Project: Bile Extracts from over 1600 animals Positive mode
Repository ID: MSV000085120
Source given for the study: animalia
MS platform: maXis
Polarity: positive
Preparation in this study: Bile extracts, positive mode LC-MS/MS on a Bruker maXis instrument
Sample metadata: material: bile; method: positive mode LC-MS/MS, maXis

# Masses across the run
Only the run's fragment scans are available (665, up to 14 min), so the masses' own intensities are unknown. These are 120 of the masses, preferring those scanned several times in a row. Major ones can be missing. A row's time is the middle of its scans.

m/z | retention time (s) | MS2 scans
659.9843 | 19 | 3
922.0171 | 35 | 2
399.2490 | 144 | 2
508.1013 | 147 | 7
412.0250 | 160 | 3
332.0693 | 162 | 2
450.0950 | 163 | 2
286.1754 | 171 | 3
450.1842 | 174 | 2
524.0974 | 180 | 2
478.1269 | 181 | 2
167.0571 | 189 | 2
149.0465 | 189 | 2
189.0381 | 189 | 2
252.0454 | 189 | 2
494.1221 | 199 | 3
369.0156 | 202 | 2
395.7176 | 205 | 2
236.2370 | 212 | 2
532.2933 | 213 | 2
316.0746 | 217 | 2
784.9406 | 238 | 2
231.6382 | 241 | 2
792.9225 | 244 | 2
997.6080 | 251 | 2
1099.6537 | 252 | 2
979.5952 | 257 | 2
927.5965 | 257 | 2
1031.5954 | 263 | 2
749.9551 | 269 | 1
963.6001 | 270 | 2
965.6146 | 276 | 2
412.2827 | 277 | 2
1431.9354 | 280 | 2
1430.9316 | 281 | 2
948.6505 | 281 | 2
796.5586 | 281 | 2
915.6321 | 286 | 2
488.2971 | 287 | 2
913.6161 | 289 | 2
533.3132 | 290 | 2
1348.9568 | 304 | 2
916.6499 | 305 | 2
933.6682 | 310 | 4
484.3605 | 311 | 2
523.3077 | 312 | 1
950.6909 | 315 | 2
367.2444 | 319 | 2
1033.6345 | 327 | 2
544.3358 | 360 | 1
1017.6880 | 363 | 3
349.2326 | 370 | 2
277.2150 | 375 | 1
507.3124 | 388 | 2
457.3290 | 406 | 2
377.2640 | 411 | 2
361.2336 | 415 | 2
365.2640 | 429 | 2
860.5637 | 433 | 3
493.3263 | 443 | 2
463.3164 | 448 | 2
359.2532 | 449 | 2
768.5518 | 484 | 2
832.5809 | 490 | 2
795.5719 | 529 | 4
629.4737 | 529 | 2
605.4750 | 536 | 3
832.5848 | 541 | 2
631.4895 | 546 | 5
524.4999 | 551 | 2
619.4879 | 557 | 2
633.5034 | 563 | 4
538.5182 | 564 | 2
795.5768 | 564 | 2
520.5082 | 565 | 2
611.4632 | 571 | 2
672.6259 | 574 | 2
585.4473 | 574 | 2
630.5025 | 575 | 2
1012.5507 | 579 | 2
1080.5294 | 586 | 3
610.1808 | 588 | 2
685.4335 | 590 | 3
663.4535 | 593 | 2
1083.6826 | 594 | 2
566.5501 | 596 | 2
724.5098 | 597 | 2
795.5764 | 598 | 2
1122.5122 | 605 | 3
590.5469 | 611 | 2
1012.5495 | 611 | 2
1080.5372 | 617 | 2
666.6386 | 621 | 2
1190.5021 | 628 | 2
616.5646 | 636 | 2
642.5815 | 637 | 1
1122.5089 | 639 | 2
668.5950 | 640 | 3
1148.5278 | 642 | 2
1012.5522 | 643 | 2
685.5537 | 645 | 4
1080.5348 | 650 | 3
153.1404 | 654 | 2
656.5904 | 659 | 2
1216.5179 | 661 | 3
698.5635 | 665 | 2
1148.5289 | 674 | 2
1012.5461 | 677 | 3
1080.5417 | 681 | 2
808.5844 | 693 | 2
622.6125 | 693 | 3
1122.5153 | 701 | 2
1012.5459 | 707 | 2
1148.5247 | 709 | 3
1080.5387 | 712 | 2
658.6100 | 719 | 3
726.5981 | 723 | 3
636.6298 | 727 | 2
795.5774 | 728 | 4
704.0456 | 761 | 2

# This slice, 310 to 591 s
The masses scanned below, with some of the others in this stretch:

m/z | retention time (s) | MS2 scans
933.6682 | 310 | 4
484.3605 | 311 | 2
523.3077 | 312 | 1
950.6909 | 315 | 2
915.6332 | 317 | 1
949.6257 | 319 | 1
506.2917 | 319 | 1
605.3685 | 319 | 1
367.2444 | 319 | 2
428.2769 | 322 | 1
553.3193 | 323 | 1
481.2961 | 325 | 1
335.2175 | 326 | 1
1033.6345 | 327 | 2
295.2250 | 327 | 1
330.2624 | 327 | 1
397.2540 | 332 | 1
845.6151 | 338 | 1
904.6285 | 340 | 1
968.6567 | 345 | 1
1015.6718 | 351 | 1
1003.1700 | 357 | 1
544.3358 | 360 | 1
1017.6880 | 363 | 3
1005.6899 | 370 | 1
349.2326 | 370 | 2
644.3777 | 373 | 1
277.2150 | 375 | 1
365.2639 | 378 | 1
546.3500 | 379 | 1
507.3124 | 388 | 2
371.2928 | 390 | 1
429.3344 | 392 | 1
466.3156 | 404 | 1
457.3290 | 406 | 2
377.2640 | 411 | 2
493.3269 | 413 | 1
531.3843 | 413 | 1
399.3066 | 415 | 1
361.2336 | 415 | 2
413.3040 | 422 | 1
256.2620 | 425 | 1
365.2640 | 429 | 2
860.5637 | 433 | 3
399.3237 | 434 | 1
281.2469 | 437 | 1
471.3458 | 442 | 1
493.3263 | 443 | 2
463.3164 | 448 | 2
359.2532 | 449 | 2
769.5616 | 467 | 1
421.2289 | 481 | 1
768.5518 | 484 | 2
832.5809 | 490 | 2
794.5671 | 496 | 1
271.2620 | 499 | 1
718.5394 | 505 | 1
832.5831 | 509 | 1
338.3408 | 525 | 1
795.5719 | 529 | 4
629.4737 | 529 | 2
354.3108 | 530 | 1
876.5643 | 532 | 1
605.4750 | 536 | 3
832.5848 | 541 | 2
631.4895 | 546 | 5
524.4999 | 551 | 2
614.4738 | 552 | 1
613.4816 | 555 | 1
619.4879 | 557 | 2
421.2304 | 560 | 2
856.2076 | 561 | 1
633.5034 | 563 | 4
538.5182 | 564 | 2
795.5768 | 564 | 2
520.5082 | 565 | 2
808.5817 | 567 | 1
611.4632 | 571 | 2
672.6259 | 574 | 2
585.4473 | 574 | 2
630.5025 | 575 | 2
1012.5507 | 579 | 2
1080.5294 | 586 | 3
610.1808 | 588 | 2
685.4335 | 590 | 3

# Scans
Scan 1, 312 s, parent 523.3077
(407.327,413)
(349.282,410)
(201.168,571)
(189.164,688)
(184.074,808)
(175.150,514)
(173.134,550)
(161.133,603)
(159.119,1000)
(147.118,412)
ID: Ranked ion formulas (unconfirmed): C29H47O6S+, score 0.27. Low-mass fragments fit 147.118 C11H15+.

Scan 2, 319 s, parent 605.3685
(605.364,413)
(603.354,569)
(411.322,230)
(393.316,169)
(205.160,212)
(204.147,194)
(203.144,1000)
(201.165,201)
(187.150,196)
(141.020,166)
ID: No annotation.

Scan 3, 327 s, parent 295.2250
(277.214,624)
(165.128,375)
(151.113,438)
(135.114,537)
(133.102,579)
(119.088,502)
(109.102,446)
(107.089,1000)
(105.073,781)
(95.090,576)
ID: The ion is C18H31O3+. This ion alone may not settle the call. Much of the strong signal is not assigned to this ion.

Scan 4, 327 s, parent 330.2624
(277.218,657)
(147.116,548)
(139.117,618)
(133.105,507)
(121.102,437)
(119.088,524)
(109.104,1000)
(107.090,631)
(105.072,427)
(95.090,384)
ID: Low-mass fragments fit 121.102 C9H13+.

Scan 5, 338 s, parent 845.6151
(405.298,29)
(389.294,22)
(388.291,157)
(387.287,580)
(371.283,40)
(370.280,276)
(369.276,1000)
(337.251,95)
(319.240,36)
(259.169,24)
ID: Best ion formula, uncertain: C50H85O10+. This ion alone may not settle the call.

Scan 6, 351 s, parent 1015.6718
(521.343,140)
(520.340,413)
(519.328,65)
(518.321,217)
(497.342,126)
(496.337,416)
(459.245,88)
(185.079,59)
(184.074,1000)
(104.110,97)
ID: Tentatively the lipid LPC 17:1 (C25H50NO7P, [2M+H]+). This ion alone may not settle the call. Estimated probability 0.54.
Peak formulas, by exact mass: 184.074 = C5H15NO4P+

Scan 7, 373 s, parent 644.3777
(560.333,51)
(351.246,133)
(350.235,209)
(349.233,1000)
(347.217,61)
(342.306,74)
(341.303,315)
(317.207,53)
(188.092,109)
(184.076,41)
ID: C29H59NO12P+; most likely C29H58NO12P as [M+H]+. No structure assigned. Estimated probability 0.76.
Peak formulas, by exact mass: 188.092 = C8H14NO4+; 341.303 = C21H41O3+; 560.333 = C28H51NO8P+
Structure candidates for C29H58NO12P [M+H]+, most likely first: CCCCCCCCCCCCCCCCCC(=O)OC(CO)COP(=O)(O)OCCNCC1(O)OCC(O)C(O)C1O 0.20; CCCCCCCCCCCCCCCCCC(=O)OCC(O)COP(=O)(O)OCCNCC1(O)OCC(O)C(O)C1O 0.19; something else 0.61

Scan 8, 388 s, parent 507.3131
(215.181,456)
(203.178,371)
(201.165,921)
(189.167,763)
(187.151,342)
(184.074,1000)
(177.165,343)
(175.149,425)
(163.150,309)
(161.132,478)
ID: Low-mass fragments fit 163.150 C12H19+.

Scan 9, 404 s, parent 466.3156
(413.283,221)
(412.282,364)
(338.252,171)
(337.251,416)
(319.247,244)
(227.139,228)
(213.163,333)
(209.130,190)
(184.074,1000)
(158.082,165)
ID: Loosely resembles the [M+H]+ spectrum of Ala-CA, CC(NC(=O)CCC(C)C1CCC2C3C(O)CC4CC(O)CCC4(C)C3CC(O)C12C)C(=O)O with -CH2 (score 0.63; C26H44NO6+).

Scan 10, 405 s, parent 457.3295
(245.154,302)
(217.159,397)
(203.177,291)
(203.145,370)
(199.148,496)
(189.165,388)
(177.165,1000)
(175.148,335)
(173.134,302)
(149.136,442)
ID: C29H45O4+; most likely C29H44O4 as [M+H]+. No structure assigned. Estimated probability 0.80.
Peak formulas, by exact mass: 173.134 = C13H17+; 175.148 = C13H19+; 177.165 = C13H21+; 189.165 = C14H21+; 199.148 = C15H19+; 203.145 = C14H19O+; 217.159 = C15H21O+; 245.154 = C16H21O2+

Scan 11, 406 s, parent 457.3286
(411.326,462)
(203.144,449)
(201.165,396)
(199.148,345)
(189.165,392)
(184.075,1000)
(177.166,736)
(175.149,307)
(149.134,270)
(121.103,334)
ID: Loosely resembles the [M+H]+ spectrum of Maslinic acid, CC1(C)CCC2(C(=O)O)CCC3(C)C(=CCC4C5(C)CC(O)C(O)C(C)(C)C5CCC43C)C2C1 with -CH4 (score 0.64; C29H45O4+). Mass differences fit CH2O2 to 411.326. Low-mass fragments fit 149.134 C11H17+, 121.103 C9H13+.

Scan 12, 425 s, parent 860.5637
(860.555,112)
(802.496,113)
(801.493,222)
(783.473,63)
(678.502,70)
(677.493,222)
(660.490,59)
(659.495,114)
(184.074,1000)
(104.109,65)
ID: Mass differences fit C3H9N to 801.493. Low-mass fragments fit 104.109 C5H14NO+.

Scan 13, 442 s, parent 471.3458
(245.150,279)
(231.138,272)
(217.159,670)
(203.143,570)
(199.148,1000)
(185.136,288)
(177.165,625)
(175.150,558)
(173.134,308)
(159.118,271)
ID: C30H47O4+; most likely C30H46O4 as [M+H]+. No structure assigned. A better scan would help confirm this. Estimated probability 0.71.
Peak formulas, by exact mass: 159.118 = C12H15+; 173.134 = C13H17+; 175.150 = C13H19+; 177.165 = C13H21+; 199.148 = C15H19+; 203.143 = C14H19O+; 217.159 = C15H21O+; 231.138 = C15H19O2+

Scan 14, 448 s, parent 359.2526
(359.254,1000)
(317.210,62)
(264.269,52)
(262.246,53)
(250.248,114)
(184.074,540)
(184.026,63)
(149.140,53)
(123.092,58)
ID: Mass differences fit C3H6 to 317.210. Low-mass fragments fit 149.140 C5H17N4O+.

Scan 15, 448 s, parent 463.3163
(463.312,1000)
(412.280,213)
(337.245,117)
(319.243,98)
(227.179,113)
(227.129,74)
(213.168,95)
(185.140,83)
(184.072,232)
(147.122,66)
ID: Not annotated.

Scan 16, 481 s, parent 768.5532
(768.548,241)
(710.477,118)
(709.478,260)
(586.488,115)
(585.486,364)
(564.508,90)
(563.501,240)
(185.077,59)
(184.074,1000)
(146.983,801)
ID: Best ion formula, uncertain: C43H79NO8P+.
Peak formulas, by exact mass: 146.983 = C4H4O4P+; 184.074 = C5H15NO4P+; 709.478 = C40H70O8P+ loss of C3H9N; 710.477 = C39H69NO8P+ loss of C4H10

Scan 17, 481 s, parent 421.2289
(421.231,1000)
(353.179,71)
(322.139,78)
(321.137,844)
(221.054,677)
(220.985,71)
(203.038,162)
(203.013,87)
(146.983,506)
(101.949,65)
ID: Tentatively Tri(butoxyethyl)phosphate, CCCCOCCOP(=O)(OCCOCCCC)OCCOCCCC (C18H39O7P, [M+Na]+).

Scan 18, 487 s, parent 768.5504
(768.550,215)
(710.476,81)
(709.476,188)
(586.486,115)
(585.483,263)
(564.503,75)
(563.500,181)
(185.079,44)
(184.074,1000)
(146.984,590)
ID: Best ion formula, uncertain: C43H79NO8P+.
Peak formulas, by exact mass: 146.984 = C4H4O4P+; 184.074 = C5H15NO4P+; 710.476 = C39H69NO8P+ loss of C4H10; 768.550 = C43H79NO8P+ precursor

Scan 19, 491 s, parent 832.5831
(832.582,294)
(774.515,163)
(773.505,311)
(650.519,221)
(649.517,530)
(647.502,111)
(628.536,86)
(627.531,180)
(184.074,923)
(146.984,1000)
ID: Best ion formula, uncertain: C46H84NNaO8P+. Estimated probability 0.61. Class: Glycerophospholipids.
Peak formulas, by exact mass: 773.505 = C43H75NaO8P+ loss of C3H9N; 774.515 = C42H74NNaO8P+ loss of C4H10; 832.582 = C46H84NNaO8P+ precursor

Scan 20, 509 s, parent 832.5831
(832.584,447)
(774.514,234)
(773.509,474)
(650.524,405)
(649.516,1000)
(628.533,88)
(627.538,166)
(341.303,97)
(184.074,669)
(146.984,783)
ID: Best ion formula, uncertain: C46H84NNaO8P+. Estimated probability 0.61.
Peak formulas, by exact mass: 341.303 = C21H41O3+; 773.509 = C43H75NaO8P+ loss of C3H9N; 832.584 = C46H84NNaO8P+ precursor

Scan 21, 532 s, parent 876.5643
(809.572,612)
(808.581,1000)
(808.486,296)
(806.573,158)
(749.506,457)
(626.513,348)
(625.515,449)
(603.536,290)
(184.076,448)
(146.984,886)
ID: Best ion formula, uncertain: C47H84NNaO10P+. This ion alone may not settle the call. Estimated probability 0.68.
Peak formulas, by exact mass: 184.076 = C12H10NO+

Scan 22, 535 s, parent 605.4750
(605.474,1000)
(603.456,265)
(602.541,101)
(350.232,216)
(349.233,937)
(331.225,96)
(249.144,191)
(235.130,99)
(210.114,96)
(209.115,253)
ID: Best ion formula, uncertain: C35H66NaO6+. A better scan would help confirm this.

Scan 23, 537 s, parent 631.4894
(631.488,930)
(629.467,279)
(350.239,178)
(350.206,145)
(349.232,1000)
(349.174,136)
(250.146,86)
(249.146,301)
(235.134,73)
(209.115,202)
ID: Ranked ion formulas (unconfirmed): C34H67N2O8+, score 0.10.

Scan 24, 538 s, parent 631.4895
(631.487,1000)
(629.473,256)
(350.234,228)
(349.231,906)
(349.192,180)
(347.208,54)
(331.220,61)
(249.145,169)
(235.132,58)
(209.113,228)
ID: The ion is C37H68NaO6+. A better scan would help confirm this.

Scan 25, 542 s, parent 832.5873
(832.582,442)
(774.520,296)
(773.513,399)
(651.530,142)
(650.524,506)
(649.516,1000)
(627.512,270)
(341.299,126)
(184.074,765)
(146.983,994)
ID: Best ion formula, uncertain: C46H84NNaO8P+. Estimated probability 0.61.
Peak formulas, by exact mass: 773.513 = C43H75NaO8P+ loss of C3H9N; 832.582 = C46H84NNaO8P+ precursor

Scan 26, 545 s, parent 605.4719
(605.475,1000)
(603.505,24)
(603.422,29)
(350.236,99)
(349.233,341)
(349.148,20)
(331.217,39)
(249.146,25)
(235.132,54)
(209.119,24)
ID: Best ion formula, uncertain: C37H65O6+. A better scan would help confirm this.

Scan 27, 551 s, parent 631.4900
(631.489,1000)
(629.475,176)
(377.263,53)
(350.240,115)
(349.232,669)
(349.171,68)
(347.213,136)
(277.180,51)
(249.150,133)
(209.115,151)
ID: The ion is C37H68NaO6+. A better scan would help confirm this.

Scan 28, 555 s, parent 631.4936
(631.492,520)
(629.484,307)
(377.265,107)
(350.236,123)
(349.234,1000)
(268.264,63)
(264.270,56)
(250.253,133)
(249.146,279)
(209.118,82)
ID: C37H68NaO6+; most likely C37H68O6 as [M+Na]+. No structure assigned. Estimated probability 0.87. Class: Glycerolipids. A better scan would help confirm this.
Peak formulas, by exact mass: 249.146 = C13H22NaO3+; 349.234 = C19H34NaO4+; 377.265 = C21H38NaO4+; 631.492 = C37H68NaO6+ precursor

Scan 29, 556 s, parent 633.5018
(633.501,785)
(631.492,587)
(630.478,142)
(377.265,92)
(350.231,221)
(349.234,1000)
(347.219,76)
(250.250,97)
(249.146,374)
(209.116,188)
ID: Best ion formula, uncertain: C37H68NaO6+. What was isolated is the M+2 isotope of that ion. Estimated probability 0.53.

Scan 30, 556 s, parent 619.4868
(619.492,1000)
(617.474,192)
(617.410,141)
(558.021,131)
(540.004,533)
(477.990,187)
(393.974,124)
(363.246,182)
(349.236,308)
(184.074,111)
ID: Best ion formula, uncertain: C38H67O6+. A better scan would help confirm this.

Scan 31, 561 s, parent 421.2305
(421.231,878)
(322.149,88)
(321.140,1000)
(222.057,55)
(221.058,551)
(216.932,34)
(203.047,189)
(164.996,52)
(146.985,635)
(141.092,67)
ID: C18H39NaO7P+; most likely C18H39O7P as [M+Na]+. No structure assigned.

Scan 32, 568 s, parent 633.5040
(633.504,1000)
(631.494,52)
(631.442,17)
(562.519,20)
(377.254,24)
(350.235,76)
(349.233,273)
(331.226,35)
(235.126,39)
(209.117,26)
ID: Ranked ion formulas (unconfirmed): C34H69N2O8+, score 0.09.

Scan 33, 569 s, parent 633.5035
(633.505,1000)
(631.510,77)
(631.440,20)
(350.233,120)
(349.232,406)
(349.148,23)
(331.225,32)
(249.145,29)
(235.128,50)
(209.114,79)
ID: Ranked ion formulas (unconfirmed): C34H69N2O8+, score 0.41.

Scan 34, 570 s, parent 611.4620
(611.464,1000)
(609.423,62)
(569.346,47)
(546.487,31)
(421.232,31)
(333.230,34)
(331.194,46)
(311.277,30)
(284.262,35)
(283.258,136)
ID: Best ion formula, uncertain: C39H63O5+. A better scan would help confirm this.

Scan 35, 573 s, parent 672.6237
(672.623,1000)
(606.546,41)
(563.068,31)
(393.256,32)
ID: The ion is C42H83NNaO3+. This ion alone may not settle the call.

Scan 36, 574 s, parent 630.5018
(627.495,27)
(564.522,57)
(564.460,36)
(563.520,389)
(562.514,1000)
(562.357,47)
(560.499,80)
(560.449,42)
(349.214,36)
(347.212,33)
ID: Reads as inorganic or metal-containing ion. Estimated probability 0.80.

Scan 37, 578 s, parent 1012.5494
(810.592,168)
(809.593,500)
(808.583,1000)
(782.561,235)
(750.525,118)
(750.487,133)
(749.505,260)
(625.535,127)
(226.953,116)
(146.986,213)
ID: Best ion formula, uncertain: C53H84NNaO14P+.

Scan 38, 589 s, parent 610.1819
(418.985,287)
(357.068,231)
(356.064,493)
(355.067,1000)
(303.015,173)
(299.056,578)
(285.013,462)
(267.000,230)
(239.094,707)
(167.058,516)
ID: Reads as siloxane background ion. A better scan would help confirm this. Estimated probability 0.92.

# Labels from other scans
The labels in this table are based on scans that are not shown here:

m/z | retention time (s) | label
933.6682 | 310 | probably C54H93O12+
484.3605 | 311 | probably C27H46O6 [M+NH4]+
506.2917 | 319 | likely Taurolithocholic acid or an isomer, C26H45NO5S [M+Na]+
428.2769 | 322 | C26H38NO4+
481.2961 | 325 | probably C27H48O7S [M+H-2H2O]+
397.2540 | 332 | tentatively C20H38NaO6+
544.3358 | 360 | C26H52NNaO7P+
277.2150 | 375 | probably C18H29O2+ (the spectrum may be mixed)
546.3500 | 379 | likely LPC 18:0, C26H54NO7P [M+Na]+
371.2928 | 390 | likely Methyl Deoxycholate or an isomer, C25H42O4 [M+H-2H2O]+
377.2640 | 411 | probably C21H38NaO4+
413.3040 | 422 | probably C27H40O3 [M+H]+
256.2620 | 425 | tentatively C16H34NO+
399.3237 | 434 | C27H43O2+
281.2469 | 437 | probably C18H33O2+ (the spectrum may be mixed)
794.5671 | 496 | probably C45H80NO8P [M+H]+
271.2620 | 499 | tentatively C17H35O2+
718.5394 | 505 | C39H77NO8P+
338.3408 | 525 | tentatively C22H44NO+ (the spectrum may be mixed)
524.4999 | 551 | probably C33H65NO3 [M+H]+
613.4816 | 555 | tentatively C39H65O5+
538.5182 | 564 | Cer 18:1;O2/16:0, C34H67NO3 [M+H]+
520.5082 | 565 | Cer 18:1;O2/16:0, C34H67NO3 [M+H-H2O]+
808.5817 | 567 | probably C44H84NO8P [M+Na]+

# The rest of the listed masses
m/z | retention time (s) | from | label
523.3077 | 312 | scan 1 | unknown
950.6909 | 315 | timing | probably [2M+NH4]+ of the molecule that gives 484.3605 (C27H46O6)
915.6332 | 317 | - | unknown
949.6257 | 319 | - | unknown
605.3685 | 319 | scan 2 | unknown
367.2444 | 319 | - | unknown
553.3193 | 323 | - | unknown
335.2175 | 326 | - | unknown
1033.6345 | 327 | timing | probably [2M+H]+ of the molecule that gives 481.2961 (C27H48O7S)
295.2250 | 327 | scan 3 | probably C18H31O3+ (the spectrum may be mixed)
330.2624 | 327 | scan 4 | unknown
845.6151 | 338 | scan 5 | tentatively C50H85O10+
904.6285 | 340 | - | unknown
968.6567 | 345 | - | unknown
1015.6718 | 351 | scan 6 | tentatively LPC 17:1, C25H50NO7P [2M+H]+
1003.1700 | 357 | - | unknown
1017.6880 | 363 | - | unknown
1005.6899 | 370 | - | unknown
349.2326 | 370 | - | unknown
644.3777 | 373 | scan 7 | probably C29H58NO12P [M+H]+
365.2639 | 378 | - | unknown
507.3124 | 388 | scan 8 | unknown
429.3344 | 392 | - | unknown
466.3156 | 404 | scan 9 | unknown
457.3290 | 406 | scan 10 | probably C29H44O4 [M+H]+
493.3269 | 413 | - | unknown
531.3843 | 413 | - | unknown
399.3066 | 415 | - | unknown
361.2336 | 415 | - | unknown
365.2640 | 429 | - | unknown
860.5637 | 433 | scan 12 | unknown
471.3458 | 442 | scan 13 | probably C30H46O4 [M+H]+
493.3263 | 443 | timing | probably [M+Na]+ of the molecule that gives 471.3458 (C30H46O4)
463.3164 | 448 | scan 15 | unknown
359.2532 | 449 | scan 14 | unknown
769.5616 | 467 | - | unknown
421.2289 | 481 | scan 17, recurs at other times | tentatively Tri(butoxyethyl)phosphate, C18H39O7P [M+Na]+, usually a lab contaminant (perhaps background, or a peak's tail)
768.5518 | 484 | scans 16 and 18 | tentatively C43H79NO8P+
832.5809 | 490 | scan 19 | tentatively C46H84NNaO8P+
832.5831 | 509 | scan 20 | tentatively C46H84NNaO8P+
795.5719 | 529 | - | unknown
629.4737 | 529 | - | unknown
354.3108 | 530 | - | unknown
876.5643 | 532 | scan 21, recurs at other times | tentatively C47H84NNaO10P+ (perhaps background, or a peak's tail)
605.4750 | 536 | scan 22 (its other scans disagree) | tentatively C35H66NaO6+
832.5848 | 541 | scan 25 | tentatively C46H84NNaO8P+
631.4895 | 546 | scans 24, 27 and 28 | probably C37H68O6 [M+Na]+
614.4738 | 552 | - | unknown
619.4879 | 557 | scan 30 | tentatively C38H67O6+
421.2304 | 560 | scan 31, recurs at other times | probably C18H39O7P [M+Na]+ (perhaps background, or a peak's tail)
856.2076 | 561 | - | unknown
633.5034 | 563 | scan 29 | perhaps an isotope peak of C37H68NaO6+
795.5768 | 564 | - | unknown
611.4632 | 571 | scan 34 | tentatively C39H63O5+
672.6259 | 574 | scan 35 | probably C42H83NNaO3+
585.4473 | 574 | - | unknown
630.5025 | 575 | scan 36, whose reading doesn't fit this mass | unknown
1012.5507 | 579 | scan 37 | tentatively C53H84NNaO14P+
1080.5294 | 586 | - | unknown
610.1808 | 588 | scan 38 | probably a siloxane background ion
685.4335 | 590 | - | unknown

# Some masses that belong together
- At 311 s, 2 masses probably come from one molecule, C27H46O6: 484.3605 [M+NH4]+ and 950.6909 [2M+NH4]+.
- At 325 s, 2 masses probably come from one molecule, C27H48O7S: 481.2961 [M+H-2H2O]+ and 1033.6345 [2M+H]+.
- At 442 s, 2 masses probably come from one molecule, C30H46O4: 471.3458 [M+H]+ and 493.3263 [M+Na]+.